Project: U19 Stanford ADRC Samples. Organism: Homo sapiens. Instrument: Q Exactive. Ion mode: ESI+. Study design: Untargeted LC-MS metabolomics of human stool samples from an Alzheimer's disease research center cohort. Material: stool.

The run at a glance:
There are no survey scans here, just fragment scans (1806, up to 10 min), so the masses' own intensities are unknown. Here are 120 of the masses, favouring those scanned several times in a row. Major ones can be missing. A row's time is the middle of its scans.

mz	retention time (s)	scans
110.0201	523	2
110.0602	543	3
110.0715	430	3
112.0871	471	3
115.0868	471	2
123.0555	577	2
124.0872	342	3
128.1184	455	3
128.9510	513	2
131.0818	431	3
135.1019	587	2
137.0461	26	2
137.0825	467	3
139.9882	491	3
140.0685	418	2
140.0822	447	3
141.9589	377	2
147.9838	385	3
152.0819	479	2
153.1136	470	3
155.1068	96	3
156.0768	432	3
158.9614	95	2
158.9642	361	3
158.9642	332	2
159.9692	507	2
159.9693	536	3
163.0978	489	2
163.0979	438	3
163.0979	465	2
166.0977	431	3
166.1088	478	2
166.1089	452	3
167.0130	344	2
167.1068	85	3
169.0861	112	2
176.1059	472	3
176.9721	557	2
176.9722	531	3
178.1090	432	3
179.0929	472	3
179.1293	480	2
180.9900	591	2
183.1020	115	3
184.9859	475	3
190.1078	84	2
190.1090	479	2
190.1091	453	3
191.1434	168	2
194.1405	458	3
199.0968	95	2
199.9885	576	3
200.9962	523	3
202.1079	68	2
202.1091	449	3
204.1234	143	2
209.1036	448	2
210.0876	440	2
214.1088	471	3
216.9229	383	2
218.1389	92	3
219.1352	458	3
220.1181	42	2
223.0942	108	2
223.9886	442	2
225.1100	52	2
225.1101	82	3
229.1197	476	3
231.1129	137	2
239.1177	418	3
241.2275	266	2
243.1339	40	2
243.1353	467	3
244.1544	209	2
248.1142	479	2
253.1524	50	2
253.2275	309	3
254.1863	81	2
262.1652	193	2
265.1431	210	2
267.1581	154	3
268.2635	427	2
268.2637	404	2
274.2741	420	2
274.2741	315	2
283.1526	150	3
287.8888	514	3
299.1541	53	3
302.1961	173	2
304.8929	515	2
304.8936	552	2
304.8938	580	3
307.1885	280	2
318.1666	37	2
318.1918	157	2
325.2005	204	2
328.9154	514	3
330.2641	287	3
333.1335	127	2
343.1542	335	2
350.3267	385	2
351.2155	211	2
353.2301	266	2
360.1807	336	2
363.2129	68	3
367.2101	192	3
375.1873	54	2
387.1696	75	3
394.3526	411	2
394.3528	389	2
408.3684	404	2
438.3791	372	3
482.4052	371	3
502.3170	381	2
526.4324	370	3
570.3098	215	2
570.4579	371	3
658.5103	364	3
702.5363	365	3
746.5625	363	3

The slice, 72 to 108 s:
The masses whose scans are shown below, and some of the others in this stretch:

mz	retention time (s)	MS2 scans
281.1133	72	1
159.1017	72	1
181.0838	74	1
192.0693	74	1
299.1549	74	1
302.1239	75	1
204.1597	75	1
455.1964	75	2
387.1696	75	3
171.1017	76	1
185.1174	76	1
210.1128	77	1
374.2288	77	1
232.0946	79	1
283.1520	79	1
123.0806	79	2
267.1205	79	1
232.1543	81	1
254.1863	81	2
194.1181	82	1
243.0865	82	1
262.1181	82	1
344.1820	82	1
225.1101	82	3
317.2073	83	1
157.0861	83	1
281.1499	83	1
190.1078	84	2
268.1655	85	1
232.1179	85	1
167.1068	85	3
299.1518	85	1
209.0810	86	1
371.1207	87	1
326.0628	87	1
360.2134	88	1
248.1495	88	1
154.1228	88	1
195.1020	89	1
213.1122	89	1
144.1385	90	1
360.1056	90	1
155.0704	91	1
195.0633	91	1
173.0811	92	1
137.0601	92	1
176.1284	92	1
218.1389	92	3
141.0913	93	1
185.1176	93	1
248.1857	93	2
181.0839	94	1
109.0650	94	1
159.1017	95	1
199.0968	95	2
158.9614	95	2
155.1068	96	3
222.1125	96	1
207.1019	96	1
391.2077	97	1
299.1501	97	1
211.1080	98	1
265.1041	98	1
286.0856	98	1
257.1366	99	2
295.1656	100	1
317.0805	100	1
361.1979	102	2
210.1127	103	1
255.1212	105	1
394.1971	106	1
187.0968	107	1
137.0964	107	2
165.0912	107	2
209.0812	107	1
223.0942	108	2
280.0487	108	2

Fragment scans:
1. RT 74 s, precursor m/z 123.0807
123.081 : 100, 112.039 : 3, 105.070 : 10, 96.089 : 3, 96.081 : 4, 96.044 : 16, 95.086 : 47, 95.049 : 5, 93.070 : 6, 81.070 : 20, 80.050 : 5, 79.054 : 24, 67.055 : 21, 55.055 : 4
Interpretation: Ion formula C8H11O+; adduct and structure open.
Peak assignments:
55.055 = C4H7+ loss of C4H4O
67.055 = C5H7+ loss of C3H4O
79.054 = C6H7+ loss of C2H4O
81.070 = C6H9+ loss of C2H2O
93.070 = C7H9+ loss of CH2O
95.049 = C6H7O+ loss of C2H4
95.086 = C7H11+ loss of CO
105.070 = C8H9+ loss of H2O
123.081 = C8H11O+ precursor

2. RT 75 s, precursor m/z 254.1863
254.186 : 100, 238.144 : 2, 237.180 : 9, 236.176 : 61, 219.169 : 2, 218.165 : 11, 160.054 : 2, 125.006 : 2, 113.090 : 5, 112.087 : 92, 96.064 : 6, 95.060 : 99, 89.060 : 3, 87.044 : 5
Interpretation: C13H24N3O2+; most likely C13H23N3O2 as [M+H]+. No structure assigned.
Structure candidates for C13H23N3O2 [M+H]+, most likely first:
13% CCCCCC(O)CC(=O)NCCc1cnc[nH]1 (in silico)
87% other
Peak assignments:
87.044 = C4H7O2+
95.060 = C5H7N2+
112.087 = C5H10N3+
218.165 = C13H20N3+ loss of 2 H2O
236.176 = C13H22N3O+ loss of H2O
254.186 = C13H24N3O2+ precursor

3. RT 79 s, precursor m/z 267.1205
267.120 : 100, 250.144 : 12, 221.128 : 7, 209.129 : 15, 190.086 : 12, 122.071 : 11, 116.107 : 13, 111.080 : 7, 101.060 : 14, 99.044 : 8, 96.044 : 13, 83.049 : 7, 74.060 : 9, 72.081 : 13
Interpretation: Best ion formula, uncertain: C12H20NaO5+. Another ion of the same compound would help confirm this.

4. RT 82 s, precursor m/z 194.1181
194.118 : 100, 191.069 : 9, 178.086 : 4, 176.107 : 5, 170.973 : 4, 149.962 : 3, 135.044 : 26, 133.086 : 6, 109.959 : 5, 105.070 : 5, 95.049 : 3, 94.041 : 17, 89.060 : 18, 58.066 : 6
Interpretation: Ion formula C11H16NO2+; adduct and structure open.
Structure candidates for C11H15NO2 [M+H]+, most likely first:
10% 3,4-Methylenedioxy-N-methylamphetamine (MDMA), CNC(C)Cc1ccc2c(c1)OCO2
4% 4-methoxy-N-propan-2-ylbenzamide, COc1ccc(C(=O)NC(C)C)cc1
86% other
Peak assignments:
58.066 = C3H8N+
94.041 = C6H6O+•
95.049 = C6H7O+ loss of C5H9NO
105.070 = C8H9+ loss of C3H7NO2
135.044 = C8H7O2+ loss of C3H9N
176.107 = C11H14NO+ loss of H2O
178.086 = C10H12NO2+ loss of CH4
194.118 = C11H16NO2+ precursor

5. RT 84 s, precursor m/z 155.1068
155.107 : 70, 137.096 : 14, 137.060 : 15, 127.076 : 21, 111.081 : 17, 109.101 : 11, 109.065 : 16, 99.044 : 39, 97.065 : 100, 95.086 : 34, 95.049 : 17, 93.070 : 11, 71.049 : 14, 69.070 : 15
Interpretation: Ion formula C9H15O2+; adduct and structure open.
Peak assignments:
69.070 = C5H9+ loss of C4H6O2
71.049 = C4H7O+ loss of C5H8O
93.070 = C7H9+ loss of C2H6O2
95.049 = C6H7O+ loss of C3H8O
95.086 = C7H11+ loss of C2H4O2
97.065 = C6H9O+ loss of C3H6O
99.044 = C5H7O2+ loss of C4H8
109.065 = C7H9O+ loss of C2H6O
109.101 = C8H13+ loss of CH2O2
111.081 = C7H11O+ loss of C2H4O
127.076 = C7H11O2+ loss of C2H4
137.096 = C9H13O+ loss of H2O
155.107 = C9H15O2+ precursor

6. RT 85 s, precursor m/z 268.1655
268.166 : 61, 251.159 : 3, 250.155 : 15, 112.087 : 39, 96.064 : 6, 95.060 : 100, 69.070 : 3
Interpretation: C13H22N3O3+; most likely C13H21N3O3 as [M+H]+. No structure assigned. Likely class: Fatty Acyls.
Structure candidates for C13H21N3O3 [M+H]+, most likely first:
18% O=C(O)CCCCCCC(=O)NCCc1cnc[nH]1 (in silico)
82% other
Peak assignments:
95.060 = C5H7N2+
112.087 = C5H10N3+
250.155 = C13H20N3O2+ loss of H2O
268.166 = C13H22N3O3+ precursor

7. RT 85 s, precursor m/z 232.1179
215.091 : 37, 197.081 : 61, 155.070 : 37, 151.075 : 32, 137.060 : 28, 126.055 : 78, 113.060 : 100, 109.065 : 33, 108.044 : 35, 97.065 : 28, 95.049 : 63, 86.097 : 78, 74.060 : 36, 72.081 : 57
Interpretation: Ion formula C10H18NO5+; adduct and structure open.
Peak assignments:
95.049 = C6H7O+
97.065 = C6H9O+
109.065 = C7H9O+
113.060 = C6H9O2+
137.060 = C8H9O2+
151.075 = C9H11O2+
155.070 = C8H11O3+ loss of C2H7NO2
197.081 = C10H13O4+ loss of H2O + NH3
215.091 = C10H15O5+ loss of NH3

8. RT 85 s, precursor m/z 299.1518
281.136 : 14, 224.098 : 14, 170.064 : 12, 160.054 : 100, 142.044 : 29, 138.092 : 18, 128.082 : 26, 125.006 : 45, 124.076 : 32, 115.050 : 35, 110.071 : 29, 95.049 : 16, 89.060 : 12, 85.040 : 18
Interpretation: Low-mass fragments fit 138.092 C8H12NO+, 128.082 C5H10N3O+, 124.076 C7H10NO+, 115.050 C4H7N2O2+, 110.071 C5H8N3+, 95.049 C6H7O+, 89.060 C4H9O2+, 85.040 C3H5N2O+. Possible markers: 110.071 (histidine immonium).

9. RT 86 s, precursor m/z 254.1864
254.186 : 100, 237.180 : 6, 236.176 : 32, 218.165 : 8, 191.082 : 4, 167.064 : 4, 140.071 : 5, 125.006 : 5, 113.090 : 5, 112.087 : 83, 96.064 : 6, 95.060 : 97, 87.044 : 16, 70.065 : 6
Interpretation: C13H24N3O2+; most likely C13H23N3O2 as [M+H]+. No structure assigned. Likely class: Fatty Acyls.
Structure candidates for C13H23N3O2 [M+H]+, most likely first:
13% CCCCCC(O)CC(=O)NCCc1cnc[nH]1 (in silico)
87% other
Peak assignments:
70.065 = C4H8N+
87.044 = C4H7O2+
95.060 = C5H7N2+
112.087 = C5H10N3+
140.071 = C7H10NO2+
218.165 = C13H20N3+ loss of 2 H2O
236.176 = C13H22N3O+ loss of H2O
254.186 = C13H24N3O2+ precursor

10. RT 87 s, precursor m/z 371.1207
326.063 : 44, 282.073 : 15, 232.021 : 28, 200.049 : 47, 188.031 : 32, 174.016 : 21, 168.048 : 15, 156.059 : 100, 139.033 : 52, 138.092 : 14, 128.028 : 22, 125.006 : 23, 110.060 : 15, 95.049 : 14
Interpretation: C15H23N4O3S2+; most likely C15H22N4O3S2 as [M+H]+. No structure assigned.
Peak assignments:
95.049 = C6H7O+
110.060 = C6H8NO+
125.006 = C6H5OS+
128.028 = C4H6N3S+
138.092 = C8H12NO+
139.033 = C6H7N2S+
156.059 = C6H10N3S+
168.048 = C8H10NOS+
174.016 = C5H8N3S2+
188.031 = C6H10N3S2+
232.021 = C7H10N3O2S2+
282.073 = C12H16N3OS2+ loss of C3H7NO2
326.063 = C13H16N3O3S2+ loss of C2H7N

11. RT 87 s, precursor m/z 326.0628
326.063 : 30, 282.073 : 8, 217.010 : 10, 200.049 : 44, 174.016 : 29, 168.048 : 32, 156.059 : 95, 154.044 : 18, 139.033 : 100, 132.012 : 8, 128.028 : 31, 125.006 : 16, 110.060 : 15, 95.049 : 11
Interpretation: C13H16N3O3S2+; most likely C13H15N3O3S2 as [M+H]+. No structure assigned.
Peak assignments:
95.049 = C6H7O+
110.060 = C6H8NO+
125.006 = C6H5OS+
128.028 = C4H6N3S+
132.012 = C4H6NO2S+
139.033 = C6H7N2S+
154.044 = C6H8N3S+
156.059 = C6H10N3S+
168.048 = C8H10NOS+
174.016 = C5H8N3S2+
200.049 = C7H10N3O2S+
217.010 = C7H9N2O2S2+
282.073 = C12H16N3OS2+ loss of CO2
326.063 = C13H16N3O3S2+ precursor

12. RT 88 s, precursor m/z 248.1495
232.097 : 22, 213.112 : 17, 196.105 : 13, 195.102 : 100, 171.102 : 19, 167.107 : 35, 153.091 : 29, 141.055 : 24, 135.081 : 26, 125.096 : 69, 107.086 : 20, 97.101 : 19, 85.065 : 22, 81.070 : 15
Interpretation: C11H22NO5+; most likely C11H18O5 as [M+NH4]+. No structure assigned.
Peak assignments:
81.070 = C6H9+
85.065 = C5H9O+
97.101 = C7H13+
107.086 = C8H11+
125.096 = C8H13O+
135.081 = C9H11O+
153.091 = C9H13O2+
167.107 = C10H15O2+
171.102 = C9H15O3+ loss of C2H7NO2
195.102 = C11H15O3+ loss of 2 H2O + NH3
213.112 = C11H17O4+ loss of H2O + NH3

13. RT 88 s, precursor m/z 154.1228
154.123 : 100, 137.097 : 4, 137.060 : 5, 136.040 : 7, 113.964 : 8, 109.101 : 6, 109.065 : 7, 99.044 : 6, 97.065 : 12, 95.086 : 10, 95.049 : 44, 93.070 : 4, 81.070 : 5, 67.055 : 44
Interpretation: Ion formula C9H16NO+; adduct and structure open.
Peak assignments:
67.055 = C5H7+ loss of C4H9NO
81.070 = C6H9+ loss of C3H7NO
93.070 = C7H9+ loss of C2H7NO
95.049 = C6H7O+ loss of C3H9N
95.086 = C7H11+ loss of C2H5NO
97.065 = C6H9O+ loss of C3H7N
109.065 = C7H9O+ loss of C2H7N
109.101 = C8H13+ loss of CH3NO
137.097 = C9H13O+ loss of NH3
154.123 = C9H16NO+ precursor

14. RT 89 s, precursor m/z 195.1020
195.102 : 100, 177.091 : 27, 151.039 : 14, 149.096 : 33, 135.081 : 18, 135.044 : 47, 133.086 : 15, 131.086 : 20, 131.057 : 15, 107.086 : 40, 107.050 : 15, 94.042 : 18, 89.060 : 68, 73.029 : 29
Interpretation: Ion formula C11H15O3+; adduct and structure open.
Peak assignments:
73.029 = C3H5O2+
94.042 = C6H6O+•
107.050 = C7H7O+ loss of C4H8O2
107.086 = C8H11+ loss of C3H4O3
131.086 = C10H11+ loss of CH2O2 + H2O
135.044 = C8H7O2+ loss of C3H8O
135.081 = C9H11O+ loss of C2H4O2
149.096 = C10H13O+ loss of CH2O2
151.039 = C8H7O3+ loss of C3H8
177.091 = C11H13O2+ loss of H2O
195.102 = C11H15O3+ precursor

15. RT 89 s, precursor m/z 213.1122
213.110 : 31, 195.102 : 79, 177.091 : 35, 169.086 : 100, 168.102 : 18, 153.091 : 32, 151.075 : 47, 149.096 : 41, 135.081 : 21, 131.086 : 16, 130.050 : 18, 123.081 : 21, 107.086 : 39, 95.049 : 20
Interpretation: Appears at about the same time as scan 12, and the two masses fit one molecule, C11H18O5, as [M+NH4]+ there and [M+H-H2O]+ here. So this ion is probably C11H17O4+.
Peak assignments:
95.049 = C6H7O+
107.086 = C8H11+
123.081 = C8H11O+ loss of C3H6O3
131.086 = C10H11+
135.081 = C9H11O+ loss of C2H6O3
149.096 = C10H13O+ loss of CH2O2 + H2O
151.075 = C9H11O2+ loss of C2H6O2
153.091 = C9H13O2+ loss of C2H4O2
169.086 = C9H13O3+ loss of C2H4O
177.091 = C11H13O2+ loss of 2 H2O
195.102 = C11H15O3+ loss of H2O
213.110 = C11H17O4+ precursor

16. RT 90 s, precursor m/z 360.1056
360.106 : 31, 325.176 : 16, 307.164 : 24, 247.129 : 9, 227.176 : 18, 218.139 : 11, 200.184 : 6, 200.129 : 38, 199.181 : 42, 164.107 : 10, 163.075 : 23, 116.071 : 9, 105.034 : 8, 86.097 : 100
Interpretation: Low-mass fragments fit 164.107 C10H14NO+, 116.071 C5H10NO2+, 86.097 C5H12N+. Possible markers: 86.097 (leucine or isoleucine immonium).

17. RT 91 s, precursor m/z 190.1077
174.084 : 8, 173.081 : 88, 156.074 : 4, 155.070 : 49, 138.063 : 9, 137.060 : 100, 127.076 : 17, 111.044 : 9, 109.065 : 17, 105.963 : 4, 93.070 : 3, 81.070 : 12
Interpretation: Ion formula C8H16NO4+; adduct and structure open.
Peak assignments:
81.070 = C6H9+
109.065 = C7H9O+
111.044 = C6H7O2+
127.076 = C7H11O2+ loss of CH5NO2
137.060 = C8H9O2+ loss of 2 H2O + NH3
155.070 = C8H11O3+ loss of H2O + NH3
173.081 = C8H13O4+ loss of NH3

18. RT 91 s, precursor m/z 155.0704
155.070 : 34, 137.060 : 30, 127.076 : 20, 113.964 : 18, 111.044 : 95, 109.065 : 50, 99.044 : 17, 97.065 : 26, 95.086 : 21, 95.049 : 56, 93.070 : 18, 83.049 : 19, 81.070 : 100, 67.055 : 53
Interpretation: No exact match. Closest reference: 2-(hydroxymethyl)benzoic acid, O=C(O)c1ccccc1CO ([M+H]+ 153.0546), shifted by +2.0157 (+H2). Ion C8H11O3+, neutral C8H10O3. The scaffold is a hypothesis.
Peak assignments:
67.055 = C5H7+ loss of C3H4O3
81.070 = C6H9+ loss of C2H2O3
83.049 = C5H7O+ loss of C3H4O2
93.070 = C7H9+ loss of CH2O3
95.049 = C6H7O+ loss of C2H4O2
97.065 = C6H9O+ loss of C2H2O2
99.044 = C5H7O2+ loss of C3H4O
109.065 = C7H9O+ loss of CH2O2
111.044 = C6H7O2+ loss of C2H4O
127.076 = C7H11O2+ loss of CO
137.060 = C8H9O2+ loss of H2O
155.070 = C8H11O3+ precursor

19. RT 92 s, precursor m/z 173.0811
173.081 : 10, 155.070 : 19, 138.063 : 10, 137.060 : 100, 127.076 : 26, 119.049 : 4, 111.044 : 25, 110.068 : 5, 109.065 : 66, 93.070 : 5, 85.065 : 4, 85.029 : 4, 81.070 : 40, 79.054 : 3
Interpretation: Ion formula C8H13O4+; adduct and structure open.
Peak assignments:
81.070 = C6H9+ loss of C2H4O4
85.065 = C5H9O+ loss of C3H4O3
93.070 = C7H9+ loss of CH4O4
109.065 = C7H9O+ loss of CH2O2 + H2O
111.044 = C6H7O2+ loss of C2H6O2
127.076 = C7H11O2+ loss of CH2O2
137.060 = C8H9O2+ loss of 2 H2O
155.070 = C8H11O3+ loss of H2O
173.081 = C8H13O4+ precursor

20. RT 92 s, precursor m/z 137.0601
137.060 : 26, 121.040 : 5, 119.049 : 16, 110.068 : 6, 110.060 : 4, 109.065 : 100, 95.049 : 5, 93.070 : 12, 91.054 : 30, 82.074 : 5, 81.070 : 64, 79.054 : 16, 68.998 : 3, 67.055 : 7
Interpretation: Comes out with scan 18, and the two masses fit one molecule, C8H10O3, as [M+H]+ there and [M+H-H2O]+ here. The ion is then C8H9O2+.
Peak assignments:
67.055 = C5H7+ loss of C3H2O2
68.998 = C3HO2+ loss of C5H8
79.054 = C6H7+ loss of C2H2O2
81.070 = C6H9+ loss of C2O2
91.054 = C7H7+ loss of CH2O2
93.070 = C7H9+ loss of CO2
95.049 = C6H7O+ loss of C2H2O
109.065 = C7H9O+ loss of CO
119.049 = C8H7O+ loss of H2O
137.060 = C8H9O2+ precursor

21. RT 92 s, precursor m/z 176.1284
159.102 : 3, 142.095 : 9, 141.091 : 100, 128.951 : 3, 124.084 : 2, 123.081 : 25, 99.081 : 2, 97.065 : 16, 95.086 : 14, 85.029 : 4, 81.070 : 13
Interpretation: C8H18NO3+; most likely C8H14O3 as [M+NH4]+. No structure assigned.
Peak assignments:
81.070 = C6H9+
95.086 = C7H11+
97.065 = C6H9O+
123.081 = C8H11O+ loss of 2 H2O + NH3
141.091 = C8H13O2+ loss of H2O + NH3

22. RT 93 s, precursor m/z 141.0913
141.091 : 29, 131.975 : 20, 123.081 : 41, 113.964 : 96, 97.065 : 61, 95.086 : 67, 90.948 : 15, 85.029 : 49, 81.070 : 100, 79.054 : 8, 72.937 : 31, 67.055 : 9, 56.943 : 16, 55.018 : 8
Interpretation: Appears at about the same time as scan 21, and the two masses fit one molecule, C8H14O3, as [M+NH4]+ there and [M+H-H2O]+ here. So this ion is probably C8H13O2+.
Peak assignments:
55.018 = C3H3O+ loss of C5H10O
67.055 = C5H7+ loss of C3H6O2
79.054 = C6H7+ loss of C2H6O2
81.070 = C6H9+ loss of C2H4O2
85.029 = C4H5O2+ loss of C4H8
95.086 = C7H11+ loss of CH2O2
97.065 = C6H9O+ loss of C2H4O
123.081 = C8H11O+ loss of H2O
141.091 = C8H13O2+ precursor

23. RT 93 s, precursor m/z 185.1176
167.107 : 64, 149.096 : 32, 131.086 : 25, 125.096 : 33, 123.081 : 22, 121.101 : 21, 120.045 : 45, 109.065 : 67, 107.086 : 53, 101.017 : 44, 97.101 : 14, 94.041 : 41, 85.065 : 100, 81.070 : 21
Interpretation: Ion formula C10H17O3+; adduct and structure open.
Peak assignments:
81.070 = C6H9+
85.065 = C5H9O+
94.041 = C6H6O+•
97.101 = C7H13+ loss of C3H4O3
107.086 = C8H11+ loss of C2H6O3
109.065 = C7H9O+ loss of C3H8O2
121.101 = C9H13+ loss of CH2O2 + H2O
123.081 = C8H11O+ loss of C2H6O2
125.096 = C8H13O+ loss of C2H4O2
131.086 = C10H11+ loss of 3 H2O
149.096 = C10H13O+ loss of 2 H2O
167.107 = C10H15O2+ loss of H2O

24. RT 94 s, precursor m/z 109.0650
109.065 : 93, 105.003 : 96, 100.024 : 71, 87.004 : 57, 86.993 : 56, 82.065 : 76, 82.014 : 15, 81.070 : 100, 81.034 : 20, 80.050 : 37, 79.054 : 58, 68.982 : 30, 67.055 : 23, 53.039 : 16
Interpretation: Ion formula C7H9O+; adduct and structure open. This scan alone may not settle the call.

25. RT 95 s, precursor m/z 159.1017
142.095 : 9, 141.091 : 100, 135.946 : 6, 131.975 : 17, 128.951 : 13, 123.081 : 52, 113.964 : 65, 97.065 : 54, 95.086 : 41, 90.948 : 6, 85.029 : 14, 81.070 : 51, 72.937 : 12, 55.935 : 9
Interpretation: Elutes with scan 21, and together they fit one molecule, C8H14O3, as [M+NH4]+ there and [M+H]+ here. The ion is then C8H15O3+.
Peak assignments:
81.070 = C6H9+ loss of C2H6O3
85.029 = C4H5O2+ loss of C4H10O
95.086 = C7H11+ loss of CH2O2 + H2O
97.065 = C6H9O+ loss of C2H6O2
123.081 = C8H11O+ loss of 2 H2O
141.091 = C8H13O2+ loss of H2O

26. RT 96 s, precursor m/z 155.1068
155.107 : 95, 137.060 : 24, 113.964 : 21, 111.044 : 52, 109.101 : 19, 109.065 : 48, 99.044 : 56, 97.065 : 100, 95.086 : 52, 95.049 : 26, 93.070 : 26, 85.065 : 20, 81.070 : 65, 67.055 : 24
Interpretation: Ion formula C9H15O2+; adduct and structure open.
Peak assignments:
67.055 = C5H7+ loss of C4H8O2
81.070 = C6H9+ loss of C3H6O2
85.065 = C5H9O+ loss of C4H6O
93.070 = C7H9+ loss of C2H6O2
95.049 = C6H7O+ loss of C3H8O
95.086 = C7H11+ loss of C2H4O2
97.065 = C6H9O+ loss of C3H6O
99.044 = C5H7O2+ loss of C4H8
109.065 = C7H9O+ loss of C2H6O
109.101 = C8H13+ loss of CH2O2
111.044 = C6H7O2+ loss of C3H8
155.107 = C9H15O2+ precursor

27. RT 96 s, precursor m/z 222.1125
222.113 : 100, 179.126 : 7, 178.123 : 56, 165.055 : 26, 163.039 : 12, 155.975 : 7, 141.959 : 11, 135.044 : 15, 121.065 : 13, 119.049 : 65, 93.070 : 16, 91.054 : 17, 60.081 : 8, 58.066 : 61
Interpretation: Ion formula C12H16NO3+; adduct and structure open.
Peak assignments:
58.066 = C3H8N+
60.081 = C3H10N+
91.054 = C7H7+
93.070 = C7H9+
119.049 = C8H7O+
121.065 = C8H9O+
135.044 = C8H7O2+ loss of C4H9NO
163.039 = C9H7O3+ loss of C3H9N
165.055 = C9H9O3+ loss of C3H7N
178.123 = C11H16NO+ loss of CO2
222.113 = C12H16NO3+ precursor

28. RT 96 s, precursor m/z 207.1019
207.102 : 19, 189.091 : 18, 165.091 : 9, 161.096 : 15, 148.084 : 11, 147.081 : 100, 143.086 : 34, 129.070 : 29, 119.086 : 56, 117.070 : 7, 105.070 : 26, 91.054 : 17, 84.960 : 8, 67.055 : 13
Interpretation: Ion formula C12H15O3+; adduct and structure open.
Peak assignments:
67.055 = C5H7+
91.054 = C7H7+
105.070 = C8H9+
117.070 = C9H9+ loss of C3H6O3
119.086 = C9H11+ loss of C3H4O3
129.070 = C10H9+ loss of C2H6O3
143.086 = C11H11+ loss of CH2O2 + H2O
147.081 = C10H11O+ loss of C2H4O2
161.096 = C11H13O+ loss of CH2O2
165.091 = C10H13O2+ loss of C2H2O
189.091 = C12H13O2+ loss of H2O
207.102 = C12H15O3+ precursor

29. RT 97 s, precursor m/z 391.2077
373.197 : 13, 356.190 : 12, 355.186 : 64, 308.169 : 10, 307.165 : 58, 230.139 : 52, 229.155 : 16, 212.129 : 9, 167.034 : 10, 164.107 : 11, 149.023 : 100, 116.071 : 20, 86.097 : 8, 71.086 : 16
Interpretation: Best ion formula, uncertain: C17H31N2O8+. The call may need more than this one scan.
Peak assignments:
71.086 = C5H11+
86.097 = C5H12N+
116.071 = C5H10NO2+
149.023 = C8H5O3+
164.107 = C10H14NO+
167.034 = C8H7O4+
212.129 = C11H18NO3+
229.155 = C11H21N2O3+
230.139 = C11H20NO4+
307.165 = C16H23N2O4+
355.186 = C17H27N2O6+ loss of 2 H2O
373.197 = C17H29N2O7+ loss of H2O

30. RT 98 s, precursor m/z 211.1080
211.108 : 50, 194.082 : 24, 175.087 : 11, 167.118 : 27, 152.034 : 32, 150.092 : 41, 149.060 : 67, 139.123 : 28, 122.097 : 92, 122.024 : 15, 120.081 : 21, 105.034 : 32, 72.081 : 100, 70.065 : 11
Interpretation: C10H15N2O3+; most likely C10H14N2O3 as [M+H]+. No structure assigned.
Structure candidates for C10H14N2O3 [M+H]+, most likely first:
15% NCCCCn1c(C=O)ccc1C(=O)O (in silico)
85% other
Peak assignments:
70.065 = C4H8N+
72.081 = C4H10N+
105.034 = C7H5O+
120.081 = C8H10N+ loss of C2H5NO3
122.024 = C6H4NO2+ loss of C4H11NO
122.097 = C8H12N+ loss of C2H3NO3
139.123 = C8H15N2+ loss of C2O3
149.060 = C9H9O2+ loss of CH6N2O
150.092 = C9H12NO+ loss of CH3NO2
152.034 = C7H6NO3+ loss of C3H9N
167.118 = C9H15N2O+ loss of CO2
175.087 = C10H11N2O+ loss of 2 H2O
194.082 = C10H12NO3+ loss of NH3
211.108 = C10H15N2O3+ precursor

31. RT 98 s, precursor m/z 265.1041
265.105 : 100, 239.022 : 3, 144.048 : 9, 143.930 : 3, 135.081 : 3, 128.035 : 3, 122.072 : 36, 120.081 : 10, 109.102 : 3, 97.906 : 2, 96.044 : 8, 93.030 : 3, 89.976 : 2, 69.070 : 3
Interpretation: Low-mass fragments fit 135.081 C9H11O+, 122.072 C6H8N3+, 109.102 C8H13+, 96.044 C5H6NO+, 69.070 C5H9+. Candidate ion formulas, none certain: C10H13N6O3+ 0.11.

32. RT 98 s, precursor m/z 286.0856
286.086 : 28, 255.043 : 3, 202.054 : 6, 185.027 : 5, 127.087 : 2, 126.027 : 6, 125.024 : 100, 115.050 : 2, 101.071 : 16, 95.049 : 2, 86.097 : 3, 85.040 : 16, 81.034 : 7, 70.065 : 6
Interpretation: Best ion formula, uncertain: C11H16N3O4S+.
Peak assignments:
70.065 = C4H8N+
81.034 = C5H5O+
85.040 = C3H5N2O+
101.071 = C4H9N2O+
125.024 = C6H5O3+
185.027 = C8H9O3S+
202.054 = C8H12NO3S+ loss of C3H4N2O
286.086 = C11H16N3O4S+ precursor

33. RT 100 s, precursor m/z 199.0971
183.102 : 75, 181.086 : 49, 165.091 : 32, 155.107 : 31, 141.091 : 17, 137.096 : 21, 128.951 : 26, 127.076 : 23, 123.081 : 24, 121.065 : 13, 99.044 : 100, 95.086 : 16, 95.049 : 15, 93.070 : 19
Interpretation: C10H15O4+; most likely C10H14O4 as [M+H]+. No structure assigned.
Peak assignments:
93.070 = C7H9+
95.049 = C6H7O+
95.086 = C7H11+
99.044 = C5H7O2+
121.065 = C8H9O+ loss of C2H6O3
123.081 = C8H11O+ loss of C2H4O3
127.076 = C7H11O2+ loss of C3H4O2
137.096 = C9H13O+ loss of CH2O3
141.091 = C8H13O2+ loss of C2H2O2
155.107 = C9H15O2+ loss of CO2
181.086 = C10H13O3+ loss of H2O

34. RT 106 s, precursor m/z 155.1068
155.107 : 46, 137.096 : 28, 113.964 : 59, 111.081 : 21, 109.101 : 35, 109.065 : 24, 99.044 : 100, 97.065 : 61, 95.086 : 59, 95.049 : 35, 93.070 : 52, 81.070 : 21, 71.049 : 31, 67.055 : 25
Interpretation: C9H15O2+; most likely C9H14O2 as [M+H]+. No structure assigned.
Peak assignments:
67.055 = C5H7+ loss of C4H8O2
71.049 = C4H7O+ loss of C5H8O
81.070 = C6H9+ loss of C3H6O2
93.070 = C7H9+ loss of C2H6O2
95.049 = C6H7O+ loss of C3H8O
95.086 = C7H11+ loss of C2H4O2
97.065 = C6H9O+ loss of C3H6O
99.044 = C5H7O2+ loss of C4H8
109.065 = C7H9O+ loss of C2H6O
109.101 = C8H13+ loss of CH2O2
111.081 = C7H11O+ loss of C2H4O
137.096 = C9H13O+ loss of H2O
155.107 = C9H15O2+ precursor

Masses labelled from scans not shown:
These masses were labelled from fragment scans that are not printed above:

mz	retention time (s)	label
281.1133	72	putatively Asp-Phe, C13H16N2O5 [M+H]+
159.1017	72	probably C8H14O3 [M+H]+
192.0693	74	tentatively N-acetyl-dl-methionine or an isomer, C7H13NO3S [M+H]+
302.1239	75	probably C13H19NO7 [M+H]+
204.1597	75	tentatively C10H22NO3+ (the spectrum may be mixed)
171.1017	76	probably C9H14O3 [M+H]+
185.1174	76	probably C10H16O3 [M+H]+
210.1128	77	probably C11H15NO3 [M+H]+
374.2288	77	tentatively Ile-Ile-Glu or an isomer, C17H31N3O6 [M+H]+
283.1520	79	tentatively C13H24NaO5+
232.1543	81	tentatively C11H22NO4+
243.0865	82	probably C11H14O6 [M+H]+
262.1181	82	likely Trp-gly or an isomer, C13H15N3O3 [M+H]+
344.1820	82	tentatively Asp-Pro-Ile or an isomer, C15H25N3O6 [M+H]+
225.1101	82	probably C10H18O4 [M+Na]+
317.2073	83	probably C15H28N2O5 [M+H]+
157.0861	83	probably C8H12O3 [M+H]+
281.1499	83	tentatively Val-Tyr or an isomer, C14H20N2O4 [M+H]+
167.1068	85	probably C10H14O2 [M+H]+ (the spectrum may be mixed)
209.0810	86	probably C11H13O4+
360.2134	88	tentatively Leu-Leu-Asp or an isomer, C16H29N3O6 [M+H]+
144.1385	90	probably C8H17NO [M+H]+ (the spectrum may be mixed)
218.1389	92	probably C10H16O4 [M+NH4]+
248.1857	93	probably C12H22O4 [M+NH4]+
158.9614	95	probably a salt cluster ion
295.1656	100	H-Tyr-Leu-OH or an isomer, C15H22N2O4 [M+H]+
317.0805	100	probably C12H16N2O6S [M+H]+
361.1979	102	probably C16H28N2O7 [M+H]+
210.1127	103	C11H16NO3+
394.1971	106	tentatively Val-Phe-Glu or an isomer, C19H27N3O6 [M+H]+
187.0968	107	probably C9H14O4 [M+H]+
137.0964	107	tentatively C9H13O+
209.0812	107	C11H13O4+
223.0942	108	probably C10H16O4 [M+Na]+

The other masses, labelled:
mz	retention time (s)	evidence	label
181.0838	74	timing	probably [M+Na]+ of the molecule that gives 159.1017 (C8H14O3)
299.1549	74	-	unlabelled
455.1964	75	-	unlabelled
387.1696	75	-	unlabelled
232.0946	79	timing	probably [M+Na]+ of the molecule that gives 210.1128 (C11H15NO3)
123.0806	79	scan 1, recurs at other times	C8H11O+ (perhaps background, or a peak's tail)
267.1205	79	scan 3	tentatively C12H20NaO5+
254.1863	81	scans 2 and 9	probably C13H23N3O2 [M+H]+
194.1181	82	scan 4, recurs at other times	C11H16NO2+ (perhaps background, or a peak's tail)
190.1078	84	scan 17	C8H16NO4+
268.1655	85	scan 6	probably C13H21N3O3 [M+H]+
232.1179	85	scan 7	C10H18NO5+
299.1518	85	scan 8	unlabelled
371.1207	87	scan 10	probably C15H22N4O3S2 [M+H]+
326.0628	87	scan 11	probably C13H15N3O3S2 [M+H]+
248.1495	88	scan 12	probably C11H18O5 [M+NH4]+
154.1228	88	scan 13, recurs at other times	C9H16NO+ (perhaps background, or a peak's tail)
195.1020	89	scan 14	C11H15O3+
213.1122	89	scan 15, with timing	probably [M+H-H2O]+ of the molecule that gives 248.1495 (C11H18O5)
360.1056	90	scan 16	unlabelled
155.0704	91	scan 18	probably C8H10O3 [M+H]+
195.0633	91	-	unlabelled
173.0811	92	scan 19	C8H13O4+
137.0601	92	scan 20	probably C8H8O2 [M+H]+
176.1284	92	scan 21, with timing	probably [M+NH4]+ of the molecule that gives 159.1017 (C8H14O3)
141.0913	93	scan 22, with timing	probably [M+H-H2O]+ of the molecule that gives 159.1017 (C8H14O3)
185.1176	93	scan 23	C10H17O3+
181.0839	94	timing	probably [M+Na]+ of the molecule that gives 159.1017 (C8H14O3)
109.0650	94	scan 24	probably C7H9O+
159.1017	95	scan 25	probably C8H14O3 [M+H]+
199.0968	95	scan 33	probably C10H14O4 [M+H]+
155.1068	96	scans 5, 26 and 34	probably C9H14O2 [M+H]+
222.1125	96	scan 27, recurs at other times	C12H16NO3+ (perhaps background, or a peak's tail)
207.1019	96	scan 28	C12H15O3+
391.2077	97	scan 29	tentatively C17H31N2O8+
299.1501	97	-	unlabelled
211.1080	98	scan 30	probably C10H14N2O3 [M+H]+
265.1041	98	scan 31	unlabelled
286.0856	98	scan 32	tentatively C11H16N3O4S+
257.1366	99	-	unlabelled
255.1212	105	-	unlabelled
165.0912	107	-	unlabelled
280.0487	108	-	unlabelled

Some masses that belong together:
- At 72 s, 2 masses probably come from one molecule, C8H14O3: 159.1017 [M+H]+ and 181.0838 [M+Na]+.
- At 77 s, 2 masses probably come from one molecule, C11H15NO3: 210.1128 [M+H]+ and 232.0946 [M+Na]+.
- At 88 s, 2 masses probably come from one molecule, C11H18O5: 248.1495 [M+NH4]+ and 213.1122 [M+H-H2O]+.
- At 95 s, 4 masses probably come from one molecule, C8H14O3: 159.1017 [M+H]+, 181.0839 [M+Na]+, 176.1284 [M+NH4]+ and 141.0913 [M+H-H2O]+.